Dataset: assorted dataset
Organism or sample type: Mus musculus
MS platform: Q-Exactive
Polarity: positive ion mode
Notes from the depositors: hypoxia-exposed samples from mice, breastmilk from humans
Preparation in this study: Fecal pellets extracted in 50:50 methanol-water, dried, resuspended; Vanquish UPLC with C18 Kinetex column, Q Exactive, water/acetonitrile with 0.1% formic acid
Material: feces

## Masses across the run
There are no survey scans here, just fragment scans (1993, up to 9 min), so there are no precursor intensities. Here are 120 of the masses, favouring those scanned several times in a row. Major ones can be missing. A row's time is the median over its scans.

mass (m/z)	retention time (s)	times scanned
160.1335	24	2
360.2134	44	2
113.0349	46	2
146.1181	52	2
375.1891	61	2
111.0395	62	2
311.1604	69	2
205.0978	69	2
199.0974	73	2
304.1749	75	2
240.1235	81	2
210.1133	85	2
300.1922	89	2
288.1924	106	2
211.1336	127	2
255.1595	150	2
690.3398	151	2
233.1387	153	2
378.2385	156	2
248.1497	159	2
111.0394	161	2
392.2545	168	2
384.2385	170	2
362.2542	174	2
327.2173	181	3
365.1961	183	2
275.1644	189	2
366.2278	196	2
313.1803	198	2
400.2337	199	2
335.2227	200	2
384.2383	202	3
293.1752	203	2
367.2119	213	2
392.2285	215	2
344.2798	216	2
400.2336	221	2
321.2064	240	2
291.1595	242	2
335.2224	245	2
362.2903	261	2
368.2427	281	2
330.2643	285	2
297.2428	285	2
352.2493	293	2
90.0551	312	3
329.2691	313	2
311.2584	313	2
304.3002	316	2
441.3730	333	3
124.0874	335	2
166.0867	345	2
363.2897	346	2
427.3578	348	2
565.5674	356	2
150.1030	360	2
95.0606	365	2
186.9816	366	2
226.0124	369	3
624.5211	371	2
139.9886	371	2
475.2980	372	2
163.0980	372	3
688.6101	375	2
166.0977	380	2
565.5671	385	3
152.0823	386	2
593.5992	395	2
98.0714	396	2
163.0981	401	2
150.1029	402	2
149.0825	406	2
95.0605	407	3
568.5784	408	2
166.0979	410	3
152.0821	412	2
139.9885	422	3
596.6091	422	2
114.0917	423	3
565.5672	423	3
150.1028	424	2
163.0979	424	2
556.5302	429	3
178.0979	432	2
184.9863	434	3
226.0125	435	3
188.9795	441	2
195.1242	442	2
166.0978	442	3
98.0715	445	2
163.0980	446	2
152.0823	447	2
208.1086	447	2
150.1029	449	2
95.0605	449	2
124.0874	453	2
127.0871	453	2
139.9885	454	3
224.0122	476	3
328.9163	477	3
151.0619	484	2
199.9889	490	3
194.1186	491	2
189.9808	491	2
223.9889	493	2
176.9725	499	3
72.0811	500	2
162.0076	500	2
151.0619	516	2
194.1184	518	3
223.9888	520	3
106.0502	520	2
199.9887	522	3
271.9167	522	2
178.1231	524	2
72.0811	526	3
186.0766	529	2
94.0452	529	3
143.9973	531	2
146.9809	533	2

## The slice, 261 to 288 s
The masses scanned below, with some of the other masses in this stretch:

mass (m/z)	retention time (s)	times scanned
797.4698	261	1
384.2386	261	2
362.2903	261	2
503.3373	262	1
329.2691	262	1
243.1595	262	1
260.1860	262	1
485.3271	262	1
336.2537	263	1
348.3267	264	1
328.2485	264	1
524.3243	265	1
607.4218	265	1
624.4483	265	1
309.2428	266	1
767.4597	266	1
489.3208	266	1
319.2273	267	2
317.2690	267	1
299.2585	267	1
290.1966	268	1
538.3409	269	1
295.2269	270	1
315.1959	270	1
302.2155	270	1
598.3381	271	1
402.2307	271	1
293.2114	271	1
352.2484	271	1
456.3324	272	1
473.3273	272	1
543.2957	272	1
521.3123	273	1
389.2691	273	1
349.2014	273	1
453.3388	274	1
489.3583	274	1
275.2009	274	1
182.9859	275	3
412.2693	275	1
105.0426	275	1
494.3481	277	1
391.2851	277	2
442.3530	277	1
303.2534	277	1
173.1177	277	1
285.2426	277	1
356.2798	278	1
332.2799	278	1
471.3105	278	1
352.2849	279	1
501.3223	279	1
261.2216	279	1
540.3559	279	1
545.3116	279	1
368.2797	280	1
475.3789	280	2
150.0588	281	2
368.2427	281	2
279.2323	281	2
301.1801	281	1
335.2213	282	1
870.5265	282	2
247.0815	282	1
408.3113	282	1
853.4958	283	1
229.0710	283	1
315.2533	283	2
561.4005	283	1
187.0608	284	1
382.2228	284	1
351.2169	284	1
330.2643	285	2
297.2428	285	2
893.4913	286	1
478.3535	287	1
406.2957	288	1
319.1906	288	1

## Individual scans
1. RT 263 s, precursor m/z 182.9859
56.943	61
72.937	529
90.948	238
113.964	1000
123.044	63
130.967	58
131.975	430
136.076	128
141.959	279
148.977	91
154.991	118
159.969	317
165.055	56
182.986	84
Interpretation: Likely inorganic or metal-containing ion.

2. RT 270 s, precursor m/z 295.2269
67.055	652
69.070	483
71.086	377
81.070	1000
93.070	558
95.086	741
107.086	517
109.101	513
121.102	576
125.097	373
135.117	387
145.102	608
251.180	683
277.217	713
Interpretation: Composition C18H31O3+; not identified further.
Peak formulas, by exact mass: 67.055 C5H7+ | 69.070 C5H9+ | 71.086 C5H11+ | 81.070 C6H9+ | 93.070 C7H9+ | 95.086 C7H11+ | 107.086 C8H11+ (C10H20O3 lost) | 109.101 C8H13+ (C10H18O3 lost) | 125.097 C8H13O+ (C10H18O2 lost) | 135.117 C10H15+ (C8H16O3 lost) | 145.102 C11H13+ | 277.217 C18H29O2+ (H2O lost)

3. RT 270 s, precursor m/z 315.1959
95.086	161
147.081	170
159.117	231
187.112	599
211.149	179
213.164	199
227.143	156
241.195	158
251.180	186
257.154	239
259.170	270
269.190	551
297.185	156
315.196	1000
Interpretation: Composition C20H27O3+; not identified further. May be an in-source fragment.
Peak formulas, by exact mass: 95.086 C7H11+ | 147.081 C10H11O+ (C10H16O2 lost) | 159.117 C12H15+ (C8H12O3 lost) | 187.112 C13H15O+ (C7H12O2 lost) | 211.149 C16H19+ (C4H8O3 lost) | 213.164 C16H21+ (C4H6O3 lost) | 227.143 C16H19O+ (C4H8O2 lost) | 241.195 C18H25+ (C2H2O3 lost) | 251.180 C19H23+ (CH2O2 + H2O lost) | 257.154 C17H21O2+ (C3H6O lost) | 259.170 C17H23O2+ (C3H4O lost) | 269.190 C19H25O+ (CH2O2 lost) | 297.185 C20H25O2+ (H2O lost) | 315.196 precursor

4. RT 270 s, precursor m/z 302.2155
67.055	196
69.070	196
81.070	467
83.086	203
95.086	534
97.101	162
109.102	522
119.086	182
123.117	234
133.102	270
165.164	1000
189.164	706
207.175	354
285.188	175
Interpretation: Best ion formula, uncertain: C16H32NO2S+.
Peak formulas, by exact mass: 67.055 C5H7+ | 69.070 C5H9+ | 81.070 C6H9+ | 83.086 C6H11+ | 95.086 C7H11+ | 97.101 C7H13+ | 109.102 C8H13+ (C8H19NO2S lost) | 119.086 C9H11+ | 123.117 C9H15+ (C7H17NO2S lost) | 165.164 C12H21+ (C4H11NO2S lost) | 189.164 C14H21+ | 207.175 C14H23O+ | 285.188 C16H29O2S+ (NH3 lost)

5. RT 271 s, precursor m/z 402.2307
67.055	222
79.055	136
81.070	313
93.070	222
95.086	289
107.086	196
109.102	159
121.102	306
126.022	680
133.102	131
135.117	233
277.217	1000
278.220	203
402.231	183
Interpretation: Tentatively the lipid FA 18:3;O amide of taurine (C20H35NO5S, [M+H]+).
Peak formulas, by exact mass: 67.055 C5H7+ | 79.055 C6H7+ | 81.070 C6H9+ | 93.070 C7H9+ | 95.086 C7H11+ | 107.086 C8H11+ | 109.102 C8H13+ | 126.022 C2H8NO3S+ | 135.117 C10H15+ | 277.217 C18H29O2+ (C2H7NO3S lost) | 402.231 precursor

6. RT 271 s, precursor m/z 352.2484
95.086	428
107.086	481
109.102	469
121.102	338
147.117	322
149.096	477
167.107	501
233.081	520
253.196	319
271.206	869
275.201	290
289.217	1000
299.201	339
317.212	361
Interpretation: C20H34NO4+; most likely C20H30O4 as [M+NH4]+. No structure assigned.
Peak formulas, by exact mass: 95.086 C7H11+ | 107.086 C8H11+ | 109.102 C8H13+ | 147.117 C11H15+ | 149.096 C10H13O+ | 167.107 C10H15O2+ (C10H19NO2 lost) | 253.196 C19H25+ | 271.206 C19H27O+ | 275.201 C18H27O2+ (C2H7NO2 lost) | 289.217 C19H29O2+ (CH5NO2 lost) | 299.201 C20H27O2+ (2 H2O + NH3 lost) | 317.212 C20H29O3+ (H2O + NH3 lost)
Candidates for C20H30O4 [M+NH4]+, with the chance of each: Agathic acid, C=C1CCC2C(C)(C(=O)O)CCCC2(C)C1CCC(C)=CC(=O)O (8%) | CC1(C(=O)O)CCCC2(C)C3CCC4CC3(CCC12)CC4C(=O)O (7%) | CC1(CC(=O)O)C=C2CCC3C(C)(C(=O)O)CCCC3(C)C2CC1 (3%) | CC12CCC3C(CCC4C(C)(C(=O)O)CCCC34C)(C1)OC(=O)C2 (3%) | other (79%)

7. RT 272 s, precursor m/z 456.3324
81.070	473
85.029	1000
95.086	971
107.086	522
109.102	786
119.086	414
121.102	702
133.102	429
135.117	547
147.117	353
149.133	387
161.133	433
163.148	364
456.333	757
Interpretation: Level 3: CAR 18:2;O2 | C25H45NO6 | [M+H]+. The places of the oxygens and of any double bond are not determined.
Peak formulas, by exact mass: 81.070 C6H9+ | 85.029 C4H5O2+ | 95.086 C7H11+ | 107.086 C8H11+ | 109.102 C8H13+ | 119.086 C9H11+ | 135.117 C10H15+ | 147.117 C11H15+ | 149.133 C11H17+ | 161.133 C12H17+ | 163.148 C12H19+ | 456.333 precursor

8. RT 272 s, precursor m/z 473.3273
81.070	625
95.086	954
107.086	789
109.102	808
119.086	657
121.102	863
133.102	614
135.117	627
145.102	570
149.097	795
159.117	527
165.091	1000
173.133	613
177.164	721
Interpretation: C29H45O5+; most likely C29H44O5 as [M+H]+. No structure assigned. A better scan would help confirm this.
Peak formulas, by exact mass: 81.070 C6H9+ | 95.086 C7H11+ | 107.086 C8H11+ | 109.102 C8H13+ | 119.086 C9H11+ | 135.117 C10H15+ | 145.102 C11H13+ | 149.097 C10H13O+ | 159.117 C12H15+ | 165.091 C10H13O2+ | 173.133 C13H17+ | 177.164 C13H21+

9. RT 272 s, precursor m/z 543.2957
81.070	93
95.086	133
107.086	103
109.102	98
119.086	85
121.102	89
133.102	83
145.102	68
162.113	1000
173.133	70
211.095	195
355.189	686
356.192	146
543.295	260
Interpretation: Low-mass fragments fit 173.133 C13H17+, 162.113 C7H16NO3+, 145.102 C11H13+, 119.086 C9H11+, 109.102 C8H13+, 107.086 C8H11+, 95.086 C7H11+, 81.070 C6H9+.

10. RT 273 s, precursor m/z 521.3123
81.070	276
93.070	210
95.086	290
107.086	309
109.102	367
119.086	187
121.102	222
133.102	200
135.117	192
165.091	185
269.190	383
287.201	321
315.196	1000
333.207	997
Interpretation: Low-mass fragments fit 135.117 C10H15+, 119.086 C9H11+, 109.102 C8H13+, 107.086 C8H11+, 95.086 C7H11+, 93.070 C7H9+, 81.070 C6H9+.

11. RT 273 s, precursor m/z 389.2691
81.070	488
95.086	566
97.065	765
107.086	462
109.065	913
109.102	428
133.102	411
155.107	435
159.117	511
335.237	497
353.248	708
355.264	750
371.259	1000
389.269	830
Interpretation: Composition C24H37O4+; not identified further.
Peak formulas, by exact mass: 81.070 C6H9+ | 95.086 C7H11+ | 97.065 C6H9O+ | 107.086 C8H11+ | 109.065 C7H9O+ | 109.102 C8H13+ | 155.107 C9H15O2+ | 159.117 C12H15+ | 335.237 C24H31O+ (3 H2O lost) | 353.248 C24H33O2+ (2 H2O lost) | 371.259 C24H35O3+ (H2O lost) | 389.269 precursor
Candidates for C24H36O4 [M+H]+, with the chance of each: 12beta-Hydroxy-3-oxochol-4-en-24-oic Acid, CC(CCC(=O)O)C1CCC2C3CCC4=CC(=O)CCC4(C)C3CC(O)C12C (30%) | 7alpha-hydroxy-3-oxochol-4-en-24-oate, CC(CCC(=O)O)C1CCC2C3C(O)CC4=CC(=O)CCC4(C)C3CCC12C (8%) | CC(CCC(=O)O)C1CCC2C3CCC4=CC(=O)CCC4(C)C3(O)CCC12C (6%) | 6beta-Hydroxy-3-oxochol-4-en-24-oic Acid, CC(CCC(=O)O)C1CCC2C3CC(O)C4=CC(=O)CCC4(C)C3CCC12C (6%) | 3beta-Hydroxy-19-oxochol-5-en-24-oic Acid, CC(CCC(=O)O)C1CCC2C3CC=C4CC(O)CCC4(C=O)C3CCC12C (5%) | other (45%)

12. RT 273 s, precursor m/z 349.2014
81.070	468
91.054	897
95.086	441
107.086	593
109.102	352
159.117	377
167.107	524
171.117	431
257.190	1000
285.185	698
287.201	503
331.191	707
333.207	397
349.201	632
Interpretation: Composition C20H29O5+; not identified further.
Peak formulas, by exact mass: 81.070 C6H9+ | 91.054 C7H7+ | 95.086 C7H11+ | 107.086 C8H11+ | 109.102 C8H13+ | 159.117 C12H15+ (C8H14O5 lost) | 167.107 C10H15O2+ (C10H14O3 lost) | 171.117 C13H15+ (C7H14O5 lost) | 257.190 C18H25O+ (C2H4O4 lost) | 285.185 C19H25O2+ (CH2O2 + H2O lost) | 287.201 C19H27O2+ (CH2O3 lost) | 331.191 C20H27O4+ (H2O lost) | 349.201 precursor

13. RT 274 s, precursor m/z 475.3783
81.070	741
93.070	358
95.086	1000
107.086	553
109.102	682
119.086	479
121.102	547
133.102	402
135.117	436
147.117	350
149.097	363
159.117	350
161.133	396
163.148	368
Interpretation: Composition C30H51O4+; not identified further.
Peak formulas, by exact mass: 81.070 C6H9+ | 93.070 C7H9+ | 95.086 C7H11+ | 107.086 C8H11+ | 109.102 C8H13+ | 119.086 C9H11+ | 135.117 C10H15+ | 147.117 C11H15+ | 149.097 C10H13O+ | 159.117 C12H15+ | 161.133 C12H17+ | 163.148 C12H19+

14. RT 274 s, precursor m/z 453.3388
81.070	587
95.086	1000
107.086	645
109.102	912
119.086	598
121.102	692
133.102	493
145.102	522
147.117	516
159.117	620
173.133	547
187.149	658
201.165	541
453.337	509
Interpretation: Composition C30H45O3+; not identified further.
Peak formulas, by exact mass: 81.070 C6H9+ | 95.086 C7H11+ | 107.086 C8H11+ | 109.102 C8H13+ | 119.086 C9H11+ | 145.102 C11H13+ | 147.117 C11H15+ | 159.117 C12H15+ | 173.133 C13H17+ | 187.149 C14H19+ | 201.165 C15H21+ | 453.337 precursor

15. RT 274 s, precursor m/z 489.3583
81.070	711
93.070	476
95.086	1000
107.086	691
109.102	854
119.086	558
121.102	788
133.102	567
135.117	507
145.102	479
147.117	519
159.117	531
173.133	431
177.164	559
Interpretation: Low-mass fragments fit 173.133 C13H17+, 159.117 C12H15+, 147.117 C11H15+, 145.102 C11H13+, 135.117 C10H15+, 119.086 C9H11+, 109.102 C8H13+, 107.086 C8H11+, 95.086 C7H11+, 93.070 C7H9+, 81.070 C6H9+.

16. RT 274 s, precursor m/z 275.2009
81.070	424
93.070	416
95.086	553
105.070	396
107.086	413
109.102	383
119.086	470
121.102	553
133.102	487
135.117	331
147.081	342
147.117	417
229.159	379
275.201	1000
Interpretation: Composition C18H27O2+; not identified further. Class: Fatty Acyls.
Peak formulas, by exact mass: 81.070 C6H9+ (C12H18O2 lost) | 93.070 C7H9+ (C11H18O2 lost) | 95.086 C7H11+ (C11H16O2 lost) | 105.070 C8H9+ (C10H18O2 lost) | 107.086 C8H11+ (C10H16O2 lost) | 109.102 C8H13+ (C10H14O2 lost) | 119.086 C9H11+ (C9H16O2 lost) | 135.117 C10H15+ (C8H12O2 lost) | 147.081 C10H11O+ (C8H16O lost) | 147.117 C11H15+ (C7H12O2 lost) | 229.159 C16H21O+ (C2H6O lost) | 275.201 precursor

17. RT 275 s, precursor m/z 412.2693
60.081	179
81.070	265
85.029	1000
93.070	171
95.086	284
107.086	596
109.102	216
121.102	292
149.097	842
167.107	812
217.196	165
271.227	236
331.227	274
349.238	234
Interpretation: acylcarnitine; CAR 15:3;O2; C22H37NO6; [M+H]+. Only the carbons, unsaturation and extra oxygens of the chain are known.
Peak formulas, by exact mass: 60.081 C3H10N+ | 81.070 C6H9+ | 85.029 C4H5O2+ | 93.070 C7H9+ | 95.086 C7H11+ | 107.086 C8H11+ | 109.102 C8H13+ | 149.097 C10H13O+ | 167.107 C10H15O2+ | 217.196 C16H25+ (C6H13NO6 lost) | 271.227 C16H31O3+ (C6H7NO3 lost) | 331.227 C21H31O3+ | 349.238 C21H33O4+ (CH5NO2 lost)

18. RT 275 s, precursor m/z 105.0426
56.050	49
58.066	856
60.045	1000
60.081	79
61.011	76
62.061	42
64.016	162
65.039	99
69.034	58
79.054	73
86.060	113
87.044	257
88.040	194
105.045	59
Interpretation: Composition C4H6N2Na+; not identified further. Another ion of the same compound would help confirm this. Much of the strong signal is not assigned to this ion.

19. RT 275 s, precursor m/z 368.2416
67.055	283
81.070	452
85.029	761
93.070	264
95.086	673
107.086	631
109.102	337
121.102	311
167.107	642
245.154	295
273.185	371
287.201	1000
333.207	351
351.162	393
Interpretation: Best ion formula, uncertain: C18H35NNaO5+. Another ion of the same compound would help confirm this.
Peak formulas, by exact mass: 67.055 C5H7+ | 81.070 C6H9+ | 85.029 C4H5O2+ | 93.070 C7H9+ | 95.086 C7H11+ | 107.086 C8H11+ | 109.102 C8H13+ | 167.107 C10H15O2+ | 245.154 C16H21O2+ | 273.185 C18H25O2+

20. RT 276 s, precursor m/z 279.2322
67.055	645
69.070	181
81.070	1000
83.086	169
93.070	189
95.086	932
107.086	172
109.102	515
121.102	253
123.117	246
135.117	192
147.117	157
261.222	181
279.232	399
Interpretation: Composition C18H31O2+; not identified further. Class: Fatty Acyls. May be an in-source fragment.
Peak formulas, by exact mass: 67.055 C5H7+ | 69.070 C5H9+ | 81.070 C6H9+ (C12H22O2 lost) | 83.086 C6H11+ (C12H20O2 lost) | 93.070 C7H9+ (C11H22O2 lost) | 95.086 C7H11+ (C11H20O2 lost) | 107.086 C8H11+ (C10H20O2 lost) | 109.102 C8H13+ (C10H18O2 lost) | 123.117 C9H15+ (C9H16O2 lost) | 135.117 C10H15+ (C8H16O2 lost) | 147.117 C11H15+ (C7H16O2 lost) | 261.222 C18H29O+ (H2O lost) | 279.232 precursor

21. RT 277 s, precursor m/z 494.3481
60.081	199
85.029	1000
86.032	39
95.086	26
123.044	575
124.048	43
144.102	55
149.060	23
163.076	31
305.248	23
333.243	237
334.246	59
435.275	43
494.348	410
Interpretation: Level 3: CAR 21:4;O2 | C28H47NO6 | [M+H]+.
Peak formulas, by exact mass: 60.081 C3H10N+ | 85.029 C4H5O2+ | 123.044 C7H7O2+ | 144.102 C7H14NO2+ | 333.243 C21H33O3+ (C7H15NO3 lost) | 435.275 C25H39O6+ (C3H9N lost) | 494.348 precursor

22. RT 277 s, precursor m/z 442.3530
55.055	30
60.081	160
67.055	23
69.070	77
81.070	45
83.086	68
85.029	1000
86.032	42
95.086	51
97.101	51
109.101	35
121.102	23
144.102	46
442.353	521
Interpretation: Lipid: CAR 18:1;O (C25H47NO5, [M+H]+). Only the carbons, unsaturation and extra oxygens of the chain are known.
Peak formulas, by exact mass: 60.081 C3H10N+ | 69.070 C5H9+ | 81.070 C6H9+ | 83.086 C6H11+ | 85.029 C4H5O2+ | 95.086 C7H11+ | 97.101 C7H13+ | 144.102 C7H14NO2+ | 442.353 precursor

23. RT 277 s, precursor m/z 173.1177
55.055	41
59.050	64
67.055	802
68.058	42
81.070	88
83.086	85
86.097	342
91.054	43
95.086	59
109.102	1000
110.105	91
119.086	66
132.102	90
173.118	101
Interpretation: Neutral losses: CH2O2 + H2O to 109.102. Low-mass fragments fit 132.102 C6H14NO2+, 109.102 C8H13+, 95.086 C7H11+, 83.086 C6H11+, 81.070 C6H9+, 67.055 C5H7+, 59.050 C3H7O+.

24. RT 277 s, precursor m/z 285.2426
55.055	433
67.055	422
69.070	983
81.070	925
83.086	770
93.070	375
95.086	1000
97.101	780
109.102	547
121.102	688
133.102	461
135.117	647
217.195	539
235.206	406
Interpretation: Composition C17H33O3+; not identified further.
Peak formulas, by exact mass: 55.055 C4H7+ | 67.055 C5H7+ | 69.070 C5H9+ | 81.070 C6H9+ | 83.086 C6H11+ | 93.070 C7H9+ | 95.086 C7H11+ (C10H22O3 lost) | 97.101 C7H13+ (C10H20O3 lost) | 109.102 C8H13+ (C9H20O3 lost) | 135.117 C10H15+ | 217.195 C16H25+ | 235.206 C16H27O+

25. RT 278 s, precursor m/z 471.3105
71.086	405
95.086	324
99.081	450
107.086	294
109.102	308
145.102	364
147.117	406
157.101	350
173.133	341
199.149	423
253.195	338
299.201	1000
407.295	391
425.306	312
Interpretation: Composition C29H43O5+; not identified further.
Peak formulas, by exact mass: 71.086 C5H11+ | 95.086 C7H11+ | 99.081 C6H11O+ | 107.086 C8H11+ | 109.102 C8H13+ | 145.102 C11H13+ | 147.117 C11H15+ | 157.101 C12H13+ | 173.133 C13H17+ | 199.149 C15H19+ | 253.195 C19H25+ | 299.201 C20H27O2+ (C9H16O3 lost) | 407.295 C28H39O2+ (CH2O2 + H2O lost) | 425.306 C28H41O3+ (CH2O2 lost)

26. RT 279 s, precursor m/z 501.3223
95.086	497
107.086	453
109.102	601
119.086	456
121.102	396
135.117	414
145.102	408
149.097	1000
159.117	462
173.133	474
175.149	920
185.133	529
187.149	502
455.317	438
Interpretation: C30H45O6+; most likely C30H44O6 as [M+H]+. No structure assigned.
Peak formulas, by exact mass: 95.086 C7H11+ | 107.086 C8H11+ | 109.102 C8H13+ | 119.086 C9H11+ | 135.117 C10H15+ | 145.102 C11H13+ | 149.097 C10H13O+ | 159.117 C12H15+ | 173.133 C13H17+ | 175.149 C13H19+ | 185.133 C14H17+ | 187.149 C14H19+ | 455.317 C29H43O4+ (CH2O2 lost)
Candidates for C30H44O6 [M+H]+, with the chance of each: Diospyric acid a, C=C1CCC2(C(=O)O)CCC3(C)C(=CCC4C5(C)CCC(O)C(C)(C(=O)O)C5CCC43C)C2C1(C)O (8%) | CC1=C(C)C2C3=CCC4C5(C)CC(O)C(O)C(C)(C(=O)O)C5CCC4(C)C3(C)CCC2C(C(=O)O)C1 (4%) | CC1CC(=O)C2(C)CCC3(C)C(=C(O)C(=O)C4C5(C)CCC(O)C(C)(C(=O)O)C5CCC43C)C2C1C (4%) | CC1(C)C=C2C3=CCC4C5(C)CC(O)C(O)C(C)(C(=O)O)C5CCC4(C)C3(C)CCC2(C(=O)O)CC1 (3%) | other (81%)

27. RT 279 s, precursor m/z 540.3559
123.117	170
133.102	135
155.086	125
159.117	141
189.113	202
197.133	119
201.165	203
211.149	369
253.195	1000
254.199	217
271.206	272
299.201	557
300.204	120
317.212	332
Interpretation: Low-mass fragments fit 159.117 C12H15+, 155.086 C12H11+, 123.117 C9H15+.

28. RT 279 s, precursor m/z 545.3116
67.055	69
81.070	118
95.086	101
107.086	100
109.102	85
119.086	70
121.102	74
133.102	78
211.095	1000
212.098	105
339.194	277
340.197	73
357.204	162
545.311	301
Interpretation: Best ion formula, uncertain: C31H45O8+.

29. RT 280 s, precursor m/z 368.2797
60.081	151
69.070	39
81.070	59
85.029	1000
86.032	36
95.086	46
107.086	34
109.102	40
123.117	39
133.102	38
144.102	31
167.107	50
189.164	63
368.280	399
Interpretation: Composition C21H38NO4+; not identified further.
Peak formulas, by exact mass: 60.081 C3H10N+ | 81.070 C6H9+ | 85.029 C4H5O2+ | 95.086 C7H11+ | 167.107 C10H15O2+ | 189.164 C14H21+ (C7H17NO4 lost) | 368.280 precursor

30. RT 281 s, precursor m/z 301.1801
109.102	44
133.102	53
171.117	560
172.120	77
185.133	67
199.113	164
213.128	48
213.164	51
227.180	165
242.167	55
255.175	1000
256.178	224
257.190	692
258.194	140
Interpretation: Composition C19H25O3+; not identified further.
Peak formulas, by exact mass: 109.102 C8H13+ (C11H12O3 lost) | 171.117 C13H15+ (C6H10O3 lost) | 185.133 C14H17+ (C5H8O3 lost) | 199.113 C14H15O+ (C5H10O2 lost) | 213.128 C15H17O+ (C4H8O2 lost) | 213.164 C16H21+ (C3H4O3 lost) | 227.180 C17H23+ (C2H2O3 lost) | 255.175 C18H23O+ (CH2O2 lost) | 257.190 C18H25O+ (CO2 lost)

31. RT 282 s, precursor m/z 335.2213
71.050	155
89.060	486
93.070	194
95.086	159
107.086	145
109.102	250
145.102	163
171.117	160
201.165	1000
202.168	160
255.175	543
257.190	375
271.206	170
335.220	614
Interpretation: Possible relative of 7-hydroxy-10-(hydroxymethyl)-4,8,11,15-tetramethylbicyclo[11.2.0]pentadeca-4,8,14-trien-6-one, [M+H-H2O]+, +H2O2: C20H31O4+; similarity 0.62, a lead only. Ranked ion formulas (unconfirmed): C20H31O4+ 0.90. Under C20H31O4+: fragment formulas: 271.206 C19H27O+, 257.190 C18H25O+, 255.175 C18H23O+, 201.165 C15H21+, 171.117 C13H15+, 145.102 C11H13+, 109.102 C8H13+, 107.086 C8H11+, 95.086 C7H11+, 93.070 C7H9+, 71.050 C4H7O+. Neutral losses: CH2O2 + H2O to 271.206.

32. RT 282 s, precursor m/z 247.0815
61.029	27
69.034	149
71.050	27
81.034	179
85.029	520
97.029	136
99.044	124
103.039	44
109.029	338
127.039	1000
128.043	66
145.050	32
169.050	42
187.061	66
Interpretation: Composition C10H15O7+; not identified further.
Peak formulas, by exact mass: 69.034 C4H5O+ (C6H10O6 lost) | 81.034 C5H5O+ (C5H10O6 lost) | 85.029 C4H5O2+ (C6H10O5 lost) | 97.029 C5H5O2+ (C5H10O5 lost) | 99.044 C5H7O2+ (C5H8O5 lost) | 103.039 C4H7O3+ (C6H8O4 lost) | 109.029 C6H5O2+ (C4H10O5 lost) | 127.039 C6H7O3+ (C4H8O4 lost) | 169.050 C8H9O4+ (C2H6O3 lost) | 187.061 C8H11O5+ (C2H4O2 lost)

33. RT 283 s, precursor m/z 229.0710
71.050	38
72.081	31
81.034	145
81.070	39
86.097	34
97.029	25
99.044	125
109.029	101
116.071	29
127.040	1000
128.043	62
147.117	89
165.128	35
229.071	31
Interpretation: Composition C10H13O6+; not identified further.
Peak formulas, by exact mass: 81.034 C5H5O+ (C5H8O5 lost) | 99.044 C5H7O2+ (C5H6O4 lost) | 109.029 C6H5O2+ (C4H8O4 lost) | 127.040 C6H7O3+ (C4H6O3 lost) | 229.071 precursor

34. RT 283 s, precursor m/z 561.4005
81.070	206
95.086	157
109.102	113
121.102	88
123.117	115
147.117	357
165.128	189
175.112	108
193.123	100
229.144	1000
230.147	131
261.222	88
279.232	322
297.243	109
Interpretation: Composition C30H57O9+; not identified further.
Peak formulas, by exact mass: 81.070 C6H9+ | 95.086 C7H11+ | 109.102 C8H13+ | 123.117 C9H15+ | 147.117 C11H15+ | 165.128 C11H17O+ | 175.112 C12H15O+ | 193.123 C12H17O2+ | 229.144 C12H21O4+ | 261.222 C18H29O+ | 279.232 C18H31O2+ | 297.243 C18H33O3+

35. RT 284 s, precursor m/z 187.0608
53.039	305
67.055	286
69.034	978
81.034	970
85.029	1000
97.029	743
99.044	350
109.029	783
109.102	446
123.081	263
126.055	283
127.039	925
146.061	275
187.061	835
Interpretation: Neutral losses: C2H4O2 to 127.039. Low-mass fragments fit 127.039 C6H7O3+, 126.055 C6H8NO2+, 109.029 C6H5O2+, 99.044 C5H7O2+, 97.029 C5H5O2+, 85.029 C4H5O2+, 81.034 C5H5O+, 69.034 C4H5O+, 67.055 C5H7+, 53.039 C4H5+.

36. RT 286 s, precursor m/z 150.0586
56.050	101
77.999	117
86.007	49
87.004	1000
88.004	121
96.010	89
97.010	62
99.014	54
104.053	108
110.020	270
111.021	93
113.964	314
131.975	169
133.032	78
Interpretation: Composition C5H12NO2S+; not identified further. Much of the strong signal is not assigned to this ion.

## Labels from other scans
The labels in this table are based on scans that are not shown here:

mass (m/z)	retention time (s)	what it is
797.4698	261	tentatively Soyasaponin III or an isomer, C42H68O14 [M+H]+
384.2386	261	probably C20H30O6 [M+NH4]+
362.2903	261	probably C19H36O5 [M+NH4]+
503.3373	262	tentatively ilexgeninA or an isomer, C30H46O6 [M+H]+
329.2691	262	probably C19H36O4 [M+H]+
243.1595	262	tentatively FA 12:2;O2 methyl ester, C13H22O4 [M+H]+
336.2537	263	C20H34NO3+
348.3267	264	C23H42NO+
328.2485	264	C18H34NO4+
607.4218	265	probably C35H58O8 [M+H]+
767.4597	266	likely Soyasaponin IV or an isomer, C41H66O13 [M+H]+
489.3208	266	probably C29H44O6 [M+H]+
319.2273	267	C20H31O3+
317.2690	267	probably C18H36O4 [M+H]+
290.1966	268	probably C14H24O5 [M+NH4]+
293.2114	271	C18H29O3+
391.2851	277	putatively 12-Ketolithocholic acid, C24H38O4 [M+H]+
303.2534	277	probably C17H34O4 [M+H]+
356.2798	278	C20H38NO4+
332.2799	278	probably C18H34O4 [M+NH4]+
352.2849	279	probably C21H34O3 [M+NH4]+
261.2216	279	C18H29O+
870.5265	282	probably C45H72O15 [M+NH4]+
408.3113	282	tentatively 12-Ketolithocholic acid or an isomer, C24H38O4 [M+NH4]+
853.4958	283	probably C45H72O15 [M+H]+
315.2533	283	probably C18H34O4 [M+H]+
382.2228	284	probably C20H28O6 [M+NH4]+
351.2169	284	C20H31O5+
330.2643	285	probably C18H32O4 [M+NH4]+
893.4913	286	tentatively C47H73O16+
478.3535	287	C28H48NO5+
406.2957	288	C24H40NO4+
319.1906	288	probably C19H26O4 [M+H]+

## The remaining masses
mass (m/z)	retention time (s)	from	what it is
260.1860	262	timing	probably [M+NH4]+ of the molecule that gives 243.1595 (tentatively FA 12:2;O2 methyl ester)
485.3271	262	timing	probably [M+H-H2O]+ of the molecule that gives 503.3373 (tentatively ilexgeninA or an isomer)
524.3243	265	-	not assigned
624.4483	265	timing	probably [M+NH4]+ of the molecule that gives 607.4218 (C35H58O8)
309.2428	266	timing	probably [M+H-2H2O]+ of the molecule that gives 362.2903 (C19H36O5)
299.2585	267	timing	probably [M+H-H2O]+ of the molecule that gives 317.2690 (C18H36O4)
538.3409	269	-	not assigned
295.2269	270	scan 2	C18H31O3+
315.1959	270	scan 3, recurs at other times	C20H27O3+ (perhaps background, or a peak's tail)
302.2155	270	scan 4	tentatively C16H32NO2S+
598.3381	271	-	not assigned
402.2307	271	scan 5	tentatively FA 18:3;O amide of taurine, C20H35NO5S [M+H]+
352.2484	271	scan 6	probably C20H30O4 [M+NH4]+
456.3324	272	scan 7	CAR 18:2;O2, C25H45NO6 [M+H]+
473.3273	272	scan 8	probably C29H44O5 [M+H]+
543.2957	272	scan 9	not assigned
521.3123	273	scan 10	not assigned
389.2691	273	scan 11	C24H37O4+
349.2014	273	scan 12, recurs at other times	C20H29O5+ (perhaps background, or a peak's tail)
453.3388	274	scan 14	C30H45O3+
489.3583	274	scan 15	not assigned
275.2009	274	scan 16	C18H27O2+
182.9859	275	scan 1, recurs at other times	probably an inorganic or metal-containing ion (perhaps background, or a peak's tail)
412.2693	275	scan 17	CAR 15:3;O2, C22H37NO6 [M+H]+
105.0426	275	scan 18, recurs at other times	probably C4H6N2Na+ (the spectrum may be mixed) (perhaps background, or a peak's tail)
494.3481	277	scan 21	CAR 21:4;O2, C28H47NO6 [M+H]+
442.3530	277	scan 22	CAR 18:1;O, C25H47NO5 [M+H]+
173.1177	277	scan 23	not assigned
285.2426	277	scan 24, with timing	probably [M+H-H2O]+ of the molecule that gives 303.2534 (C17H34O4)
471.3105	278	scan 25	C29H43O5+
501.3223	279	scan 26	probably C30H44O6 [M+H]+
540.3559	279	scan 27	not assigned
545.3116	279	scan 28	tentatively C31H45O8+
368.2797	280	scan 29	C21H38NO4+
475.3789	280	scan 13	C30H51O4+
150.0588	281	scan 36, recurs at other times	probably C5H12NO2S+ (the spectrum may be mixed) (perhaps background, or a peak's tail)
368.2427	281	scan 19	tentatively C18H35NNaO5+
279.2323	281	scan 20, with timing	probably [M+H-2H2O]+ of the molecule that gives 315.2533 (C18H34O4)
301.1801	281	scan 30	C19H25O3+
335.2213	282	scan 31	not assigned
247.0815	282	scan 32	C10H15O7+
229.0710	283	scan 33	C10H13O6+
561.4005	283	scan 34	C30H57O9+
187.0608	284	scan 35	not assigned
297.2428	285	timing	probably [M+H-H2O]+ of the molecule that gives 315.2533 (C18H34O4)

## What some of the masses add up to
- At 261 s, 2 masses probably come from one molecule, C19H36O5: 362.2903 [M+NH4]+ and 309.2428 [M+H-2H2O]+.
- At 262 s, 2 masses probably come from one molecule, tentatively ilexgeninA or an isomer (C30H46O6): 503.3373 [M+H]+ and 485.3271 [M+H-H2O]+.
- At 262 s, 2 masses probably come from one molecule, tentatively FA 12:2;O2 methyl ester (C13H22O4): 243.1595 [M+H]+ and 260.1860 [M+NH4]+.
- At 265 s, 2 masses probably come from one molecule, C35H58O8: 607.4218 [M+H]+ and 624.4483 [M+NH4]+.
- At 267 s, 2 masses probably come from one molecule, C18H36O4: 317.2690 [M+H]+ and 299.2585 [M+H-H2O]+.
- At 277 s, 2 masses probably come from one molecule, C17H34O4: 303.2534 [M+H]+ and 285.2426 [M+H-H2O]+.
- At 283 s, 3 masses probably come from one molecule, C18H34O4: 315.2533 [M+H]+, 297.2428 [M+H-H2O]+ and 279.2323 [M+H-2H2O]+.